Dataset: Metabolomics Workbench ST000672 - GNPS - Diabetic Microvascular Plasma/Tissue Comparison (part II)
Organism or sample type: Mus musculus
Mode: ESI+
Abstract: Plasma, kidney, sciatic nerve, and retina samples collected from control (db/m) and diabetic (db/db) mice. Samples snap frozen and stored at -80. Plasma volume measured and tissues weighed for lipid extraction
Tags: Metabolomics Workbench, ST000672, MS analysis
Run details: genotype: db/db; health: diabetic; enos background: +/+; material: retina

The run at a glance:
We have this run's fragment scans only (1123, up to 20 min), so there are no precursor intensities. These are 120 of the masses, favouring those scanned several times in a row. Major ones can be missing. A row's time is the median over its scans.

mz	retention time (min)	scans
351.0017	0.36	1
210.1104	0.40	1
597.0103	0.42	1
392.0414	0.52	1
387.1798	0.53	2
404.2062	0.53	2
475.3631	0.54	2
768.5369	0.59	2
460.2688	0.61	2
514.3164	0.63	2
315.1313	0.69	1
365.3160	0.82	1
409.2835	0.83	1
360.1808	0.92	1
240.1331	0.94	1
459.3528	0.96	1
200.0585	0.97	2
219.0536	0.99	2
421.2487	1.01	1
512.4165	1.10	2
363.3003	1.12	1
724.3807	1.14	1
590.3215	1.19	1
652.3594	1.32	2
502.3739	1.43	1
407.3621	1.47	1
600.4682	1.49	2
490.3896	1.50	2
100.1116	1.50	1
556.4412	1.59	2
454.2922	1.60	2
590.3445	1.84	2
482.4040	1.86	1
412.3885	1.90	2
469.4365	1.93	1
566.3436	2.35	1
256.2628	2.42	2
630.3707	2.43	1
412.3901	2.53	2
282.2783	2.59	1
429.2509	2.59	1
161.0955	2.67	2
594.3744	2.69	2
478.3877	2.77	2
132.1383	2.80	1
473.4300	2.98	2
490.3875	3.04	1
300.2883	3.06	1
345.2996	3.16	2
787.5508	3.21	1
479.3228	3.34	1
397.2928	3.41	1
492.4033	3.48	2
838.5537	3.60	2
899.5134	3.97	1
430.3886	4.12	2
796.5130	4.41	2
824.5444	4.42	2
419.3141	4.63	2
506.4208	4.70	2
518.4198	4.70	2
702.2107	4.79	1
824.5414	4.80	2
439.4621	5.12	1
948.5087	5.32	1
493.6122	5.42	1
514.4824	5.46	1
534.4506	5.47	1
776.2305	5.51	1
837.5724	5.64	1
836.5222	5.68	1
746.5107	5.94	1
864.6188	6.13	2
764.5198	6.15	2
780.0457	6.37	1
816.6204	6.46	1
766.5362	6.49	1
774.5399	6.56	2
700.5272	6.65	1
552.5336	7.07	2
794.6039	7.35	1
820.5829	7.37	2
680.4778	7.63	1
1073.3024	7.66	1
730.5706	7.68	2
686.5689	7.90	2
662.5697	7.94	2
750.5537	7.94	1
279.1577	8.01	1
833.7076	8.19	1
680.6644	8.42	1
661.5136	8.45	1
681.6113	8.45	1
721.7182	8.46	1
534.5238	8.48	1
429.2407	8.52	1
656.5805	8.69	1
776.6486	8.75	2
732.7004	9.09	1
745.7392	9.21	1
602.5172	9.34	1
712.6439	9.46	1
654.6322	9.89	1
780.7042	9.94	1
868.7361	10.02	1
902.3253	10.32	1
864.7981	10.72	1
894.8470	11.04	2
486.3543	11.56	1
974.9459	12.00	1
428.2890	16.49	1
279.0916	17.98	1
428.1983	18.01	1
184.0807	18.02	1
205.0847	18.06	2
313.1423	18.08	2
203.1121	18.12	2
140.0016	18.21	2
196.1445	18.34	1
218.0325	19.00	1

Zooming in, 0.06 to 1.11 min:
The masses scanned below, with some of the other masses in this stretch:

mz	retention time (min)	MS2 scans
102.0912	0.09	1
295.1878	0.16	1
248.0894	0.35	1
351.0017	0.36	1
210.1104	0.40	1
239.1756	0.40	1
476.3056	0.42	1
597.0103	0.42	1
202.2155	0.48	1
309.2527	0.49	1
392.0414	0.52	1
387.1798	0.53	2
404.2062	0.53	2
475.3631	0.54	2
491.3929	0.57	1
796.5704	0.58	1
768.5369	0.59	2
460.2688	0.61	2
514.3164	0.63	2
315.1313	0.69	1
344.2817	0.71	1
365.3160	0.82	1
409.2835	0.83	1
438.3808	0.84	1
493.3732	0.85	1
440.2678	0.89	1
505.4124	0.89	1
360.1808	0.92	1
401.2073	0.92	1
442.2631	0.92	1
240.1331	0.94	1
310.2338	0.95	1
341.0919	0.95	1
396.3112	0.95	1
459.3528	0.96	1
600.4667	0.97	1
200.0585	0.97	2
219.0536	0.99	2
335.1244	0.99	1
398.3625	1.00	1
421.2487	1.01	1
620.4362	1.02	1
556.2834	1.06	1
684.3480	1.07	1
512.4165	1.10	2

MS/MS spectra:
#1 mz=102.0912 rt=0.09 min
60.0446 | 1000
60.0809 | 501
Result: Best ion formula, uncertain: C5H12NO+.
Peak assignments:
- m/z 60.0809 C3H10N+ (C2H2O lost)
- m/z 60.0446 C2H6NO+ (C3H6 lost)

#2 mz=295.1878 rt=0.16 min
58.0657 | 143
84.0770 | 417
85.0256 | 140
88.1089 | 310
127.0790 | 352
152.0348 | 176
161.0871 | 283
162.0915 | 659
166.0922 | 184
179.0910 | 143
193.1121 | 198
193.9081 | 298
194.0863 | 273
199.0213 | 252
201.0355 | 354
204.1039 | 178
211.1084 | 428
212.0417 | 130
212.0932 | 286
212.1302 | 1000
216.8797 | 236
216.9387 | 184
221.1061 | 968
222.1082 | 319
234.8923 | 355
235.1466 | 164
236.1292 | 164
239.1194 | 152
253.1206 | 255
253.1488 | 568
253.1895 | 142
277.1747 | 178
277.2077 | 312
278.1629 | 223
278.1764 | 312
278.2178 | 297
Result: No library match. No confident formula. Losses from the precursor: NH3 to 278.1629. Fragments with one fitting formula: 58.0657 C3H8N+.

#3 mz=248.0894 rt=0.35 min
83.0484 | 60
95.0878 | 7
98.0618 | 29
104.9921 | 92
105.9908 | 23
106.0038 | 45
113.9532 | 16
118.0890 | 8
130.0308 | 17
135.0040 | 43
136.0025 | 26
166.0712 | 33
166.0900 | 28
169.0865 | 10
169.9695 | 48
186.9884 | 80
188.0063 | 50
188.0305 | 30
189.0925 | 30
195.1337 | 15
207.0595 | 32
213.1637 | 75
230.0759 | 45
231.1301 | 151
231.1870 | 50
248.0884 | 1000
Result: Best ion formula, uncertain: C11H15NNaO4+. Another ion of the same compound would help confirm this.

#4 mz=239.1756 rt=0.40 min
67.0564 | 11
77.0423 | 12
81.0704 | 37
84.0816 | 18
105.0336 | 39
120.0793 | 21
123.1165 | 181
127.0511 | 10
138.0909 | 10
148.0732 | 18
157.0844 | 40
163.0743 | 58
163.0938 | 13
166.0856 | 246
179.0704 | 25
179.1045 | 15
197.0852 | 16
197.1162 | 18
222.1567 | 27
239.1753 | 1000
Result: The ion is C13H23N2O2+.
Ranked candidates:
- 1-(2,2,6,6-tetramethylpiperidin-4-yl)pyrrolidine-2,5-dione, CC1(C)CC(N2C(=O)CCC2=O)CC(C)(C)N1 as [M+H]+ 0.30
- 1-(2,2,6,6-tetramethylpiperidin-4-yl)pyrrolidine-2,4-dione, CC1(C)CC(N2CC(=O)CC2=O)CC(C)(C)N1 as [M+H]+ 0.09
- 3-(2,2,6,6-tetramethylpiperidin-4-yl)pyrrolidine-2,5-dione, CC1(C)CC(C2CC(=O)NC2=O)CC(C)(C)N1 as [M+H]+ 0.08
- CC1(C)CC(NC(=O)CCC(=O)O)CC(C)(C)N1 as [M+H-H2O]+ 0.04
- not listed 0.49
Peak assignments:
- m/z 239.1753 precursor
- m/z 166.0856 C9H12NO2+ (C4H11N lost)
- m/z 138.0909 C8H12NO+
- m/z 127.0511 C5H7N2O2+
- m/z 123.1165 C9H15+
- m/z 105.0336 C7H5O+
- m/z 84.0816 C5H10N+
- m/z 81.0704 C6H9+

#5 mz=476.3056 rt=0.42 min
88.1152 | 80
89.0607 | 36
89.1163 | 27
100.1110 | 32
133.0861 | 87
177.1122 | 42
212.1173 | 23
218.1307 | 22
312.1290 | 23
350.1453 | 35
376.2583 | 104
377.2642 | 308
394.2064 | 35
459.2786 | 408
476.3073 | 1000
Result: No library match. No confident formula. Losses from the precursor: NH3 to 459.2786. Fragments with one fitting formula: 100.1110 C6H14N+, 89.0607 C4H9O2+.

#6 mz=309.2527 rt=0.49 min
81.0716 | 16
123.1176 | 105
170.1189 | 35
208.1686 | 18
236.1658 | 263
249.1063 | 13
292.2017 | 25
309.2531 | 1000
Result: C18H33N2O2+; most likely C18H32N2O2 as [M+H]+. No structure assigned.
Peak assignments:
- m/z 309.2531 precursor
- m/z 236.1658 C14H22NO2+ (C4H11N lost)
- m/z 208.1686 C13H22NO+
- m/z 123.1176 C9H15+

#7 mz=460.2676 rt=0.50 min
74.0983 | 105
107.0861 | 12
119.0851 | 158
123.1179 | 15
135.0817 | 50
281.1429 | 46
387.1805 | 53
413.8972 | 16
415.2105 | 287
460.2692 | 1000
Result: Best ion formula, uncertain: C26H38NO6+.
Peak assignments:
- m/z 460.2692 precursor
- m/z 415.2105 C24H31O6+ (C2H7N lost)
- m/z 387.1805 C22H27O6+ (C4H11N lost)
- m/z 281.1429 C18H19NO2+•
- m/z 123.1179 C9H15+
- m/z 119.0851 C9H11+
- m/z 107.0861 C8H11+

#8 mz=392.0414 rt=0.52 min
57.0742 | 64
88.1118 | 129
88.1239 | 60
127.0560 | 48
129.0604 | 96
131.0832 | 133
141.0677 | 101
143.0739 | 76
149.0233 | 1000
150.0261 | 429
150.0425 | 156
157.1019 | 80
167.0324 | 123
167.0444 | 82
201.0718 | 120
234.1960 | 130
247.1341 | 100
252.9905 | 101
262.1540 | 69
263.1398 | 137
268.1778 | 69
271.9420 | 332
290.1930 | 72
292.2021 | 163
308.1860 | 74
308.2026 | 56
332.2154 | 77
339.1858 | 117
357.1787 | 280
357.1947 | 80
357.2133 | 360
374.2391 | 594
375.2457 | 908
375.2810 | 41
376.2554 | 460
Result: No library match. No confident formula. Fragments with one fitting formula: 157.1019 C12H13+, 88.1118 C5H14N+.

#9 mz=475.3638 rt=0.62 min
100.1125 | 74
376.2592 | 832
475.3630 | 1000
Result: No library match. Tentative formulas, best first: C27H47N4O3+ 0.16. Fragments with one fitting formula: 100.1125 C6H14N+.

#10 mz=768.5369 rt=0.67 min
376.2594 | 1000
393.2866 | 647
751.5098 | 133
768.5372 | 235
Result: Best ion formula, uncertain: C42H70N7O6+. Another ion of the same compound would help confirm this.
Peak assignments:
- m/z 768.5372 precursor
- m/z 751.5098 C42H67N6O6+ (NH3 lost)
- m/z 393.2866 C21H37N4O3+
- m/z 376.2594 C21H34N3O3+

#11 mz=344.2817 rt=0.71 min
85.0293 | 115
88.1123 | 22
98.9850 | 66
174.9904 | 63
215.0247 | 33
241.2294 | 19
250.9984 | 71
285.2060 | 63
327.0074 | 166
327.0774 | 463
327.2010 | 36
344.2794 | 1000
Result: The ion is C19H38NO4+.

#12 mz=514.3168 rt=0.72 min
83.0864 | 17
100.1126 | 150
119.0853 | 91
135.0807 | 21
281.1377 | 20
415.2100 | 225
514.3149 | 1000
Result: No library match. Tentative formulas, best first: C30H44NO6+ 0.51. If C30H44NO6+: fragments: 415.2100 C24H31O6+, 281.1377 C15H21O5+, 135.0807 C9H11O+, 119.0853 C9H11+, 100.1126 C6H14N+, 83.0864 C6H11+.

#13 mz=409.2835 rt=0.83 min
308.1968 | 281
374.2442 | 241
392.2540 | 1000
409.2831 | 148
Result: Best ion formula, uncertain: C21H37N4O4+.
Ranked candidates for C21H33N3O4 [M+NH4]+:
- CC(C)(C)C(=O)Nc1cc(NC(=O)C(C)(C)C)c(O)c(NC(=O)C(C)(C)C)c1 (in silico) 0.17
- not listed 0.83
Peak assignments:
- m/z 409.2831 precursor
- m/z 392.2540 C21H34N3O4+ (NH3 lost)
- m/z 374.2442 C21H32N3O3+ (H2O + NH3 lost)
- m/z 308.1968 C16H26N3O3+

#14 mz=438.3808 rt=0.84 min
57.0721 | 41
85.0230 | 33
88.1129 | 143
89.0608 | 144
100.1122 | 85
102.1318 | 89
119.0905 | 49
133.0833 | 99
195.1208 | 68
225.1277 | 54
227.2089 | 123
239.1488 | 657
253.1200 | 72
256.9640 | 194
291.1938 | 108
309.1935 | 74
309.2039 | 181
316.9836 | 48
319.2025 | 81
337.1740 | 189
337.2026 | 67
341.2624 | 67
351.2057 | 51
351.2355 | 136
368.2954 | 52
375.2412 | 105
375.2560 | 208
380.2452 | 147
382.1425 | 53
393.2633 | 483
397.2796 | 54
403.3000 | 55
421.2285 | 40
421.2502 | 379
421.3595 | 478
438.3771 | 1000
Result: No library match. No confident formula. Fragments with one fitting formula: 100.1122 C6H14N+, 89.0608 C4H9O2+, 88.1129 C5H14N+. Often a marker: 89.0608 (polyethylene glycol unit); isomers are possible.

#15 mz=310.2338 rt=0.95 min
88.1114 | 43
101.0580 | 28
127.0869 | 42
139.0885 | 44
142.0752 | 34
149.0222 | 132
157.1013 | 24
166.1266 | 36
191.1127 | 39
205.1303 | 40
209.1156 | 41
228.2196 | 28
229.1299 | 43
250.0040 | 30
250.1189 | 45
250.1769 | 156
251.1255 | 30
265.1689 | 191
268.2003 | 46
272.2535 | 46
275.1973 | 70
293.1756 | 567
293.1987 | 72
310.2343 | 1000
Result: Best ion formula, uncertain: C16H33NNaO3+. Another ion of the same compound would help confirm this.

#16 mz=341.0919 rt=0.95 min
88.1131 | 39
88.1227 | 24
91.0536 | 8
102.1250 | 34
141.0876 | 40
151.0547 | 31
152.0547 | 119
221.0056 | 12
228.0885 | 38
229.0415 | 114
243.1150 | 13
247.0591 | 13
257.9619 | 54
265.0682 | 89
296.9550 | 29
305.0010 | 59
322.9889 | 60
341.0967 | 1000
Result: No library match. No confident formula. Losses from the precursor: H3PO4 to 243.1150. Fragments with one fitting formula: 88.1131 C5H14N+.

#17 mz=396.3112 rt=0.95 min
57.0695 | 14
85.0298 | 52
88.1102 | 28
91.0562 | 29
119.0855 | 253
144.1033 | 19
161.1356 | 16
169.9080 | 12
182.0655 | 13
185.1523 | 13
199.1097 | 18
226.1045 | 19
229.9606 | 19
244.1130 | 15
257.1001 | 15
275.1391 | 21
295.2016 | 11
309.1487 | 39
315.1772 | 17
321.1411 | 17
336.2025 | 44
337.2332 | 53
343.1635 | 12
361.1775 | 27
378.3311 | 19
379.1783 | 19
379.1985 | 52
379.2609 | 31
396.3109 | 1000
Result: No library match. No confident formula. Fragments with one fitting formula: 119.0855 C9H11+, 57.0695 C4H9+.

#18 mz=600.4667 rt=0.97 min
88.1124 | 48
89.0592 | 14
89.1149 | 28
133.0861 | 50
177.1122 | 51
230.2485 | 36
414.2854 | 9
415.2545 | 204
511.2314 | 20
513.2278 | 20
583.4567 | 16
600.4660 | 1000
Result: The ion is C30H66NO10+.
Peak assignments:
- m/z 600.4660 precursor
- m/z 415.2545 C18H39O10+
- m/z 230.2485 C14H32NO+
- m/z 177.1122 C8H17O4+
- m/z 133.0861 C6H13O3+
- m/z 89.0592 C4H9O2+

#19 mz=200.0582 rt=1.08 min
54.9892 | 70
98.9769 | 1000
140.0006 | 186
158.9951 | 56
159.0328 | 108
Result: Reads as calcium adduct ion (CaC7H14NO3+).

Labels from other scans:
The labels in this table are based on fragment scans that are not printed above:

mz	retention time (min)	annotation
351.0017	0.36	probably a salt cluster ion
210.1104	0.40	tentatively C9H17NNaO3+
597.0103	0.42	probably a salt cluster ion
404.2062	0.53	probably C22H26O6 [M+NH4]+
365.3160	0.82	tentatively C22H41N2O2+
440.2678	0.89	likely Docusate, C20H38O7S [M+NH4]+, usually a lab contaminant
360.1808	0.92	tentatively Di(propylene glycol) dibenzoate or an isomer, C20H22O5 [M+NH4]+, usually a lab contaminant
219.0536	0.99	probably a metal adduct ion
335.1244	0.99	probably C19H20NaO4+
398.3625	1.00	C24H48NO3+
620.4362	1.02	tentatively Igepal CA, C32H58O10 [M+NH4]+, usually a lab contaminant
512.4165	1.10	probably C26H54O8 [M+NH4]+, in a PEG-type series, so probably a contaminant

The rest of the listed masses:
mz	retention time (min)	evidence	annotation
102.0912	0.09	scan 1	tentatively C5H12NO+
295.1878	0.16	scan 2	unknown
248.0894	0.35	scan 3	tentatively C11H15NNaO4+
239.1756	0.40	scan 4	C13H23N2O2+
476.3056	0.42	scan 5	unknown
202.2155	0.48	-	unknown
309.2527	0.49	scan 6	probably C18H32N2O2 [M+H]+
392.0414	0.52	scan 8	unknown
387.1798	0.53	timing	probably [M+H]+ of the molecule that gives 404.2062 (C22H26O6)
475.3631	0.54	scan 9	unknown
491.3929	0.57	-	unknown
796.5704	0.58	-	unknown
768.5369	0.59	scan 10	tentatively C42H70N7O6+
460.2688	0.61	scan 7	tentatively C26H38NO6+
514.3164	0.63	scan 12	unknown
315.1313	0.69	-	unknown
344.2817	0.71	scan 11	probably C19H38NO4+
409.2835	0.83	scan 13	tentatively C21H37N4O4+
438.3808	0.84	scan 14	unknown
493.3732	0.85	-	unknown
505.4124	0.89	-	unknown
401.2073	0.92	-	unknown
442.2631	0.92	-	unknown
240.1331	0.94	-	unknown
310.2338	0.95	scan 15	tentatively C16H33NNaO3+
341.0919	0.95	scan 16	unknown
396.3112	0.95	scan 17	unknown
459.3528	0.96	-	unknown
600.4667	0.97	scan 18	C30H66NO10+, in a PEG-type series, so probably a contaminant
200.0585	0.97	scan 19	probably a calcium adduct ion
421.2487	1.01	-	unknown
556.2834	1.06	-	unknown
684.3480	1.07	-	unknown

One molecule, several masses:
- At 0.53 min, 2 masses probably come from one molecule, C22H26O6: 404.2062 [M+NH4]+ and 387.1798 [M+H]+.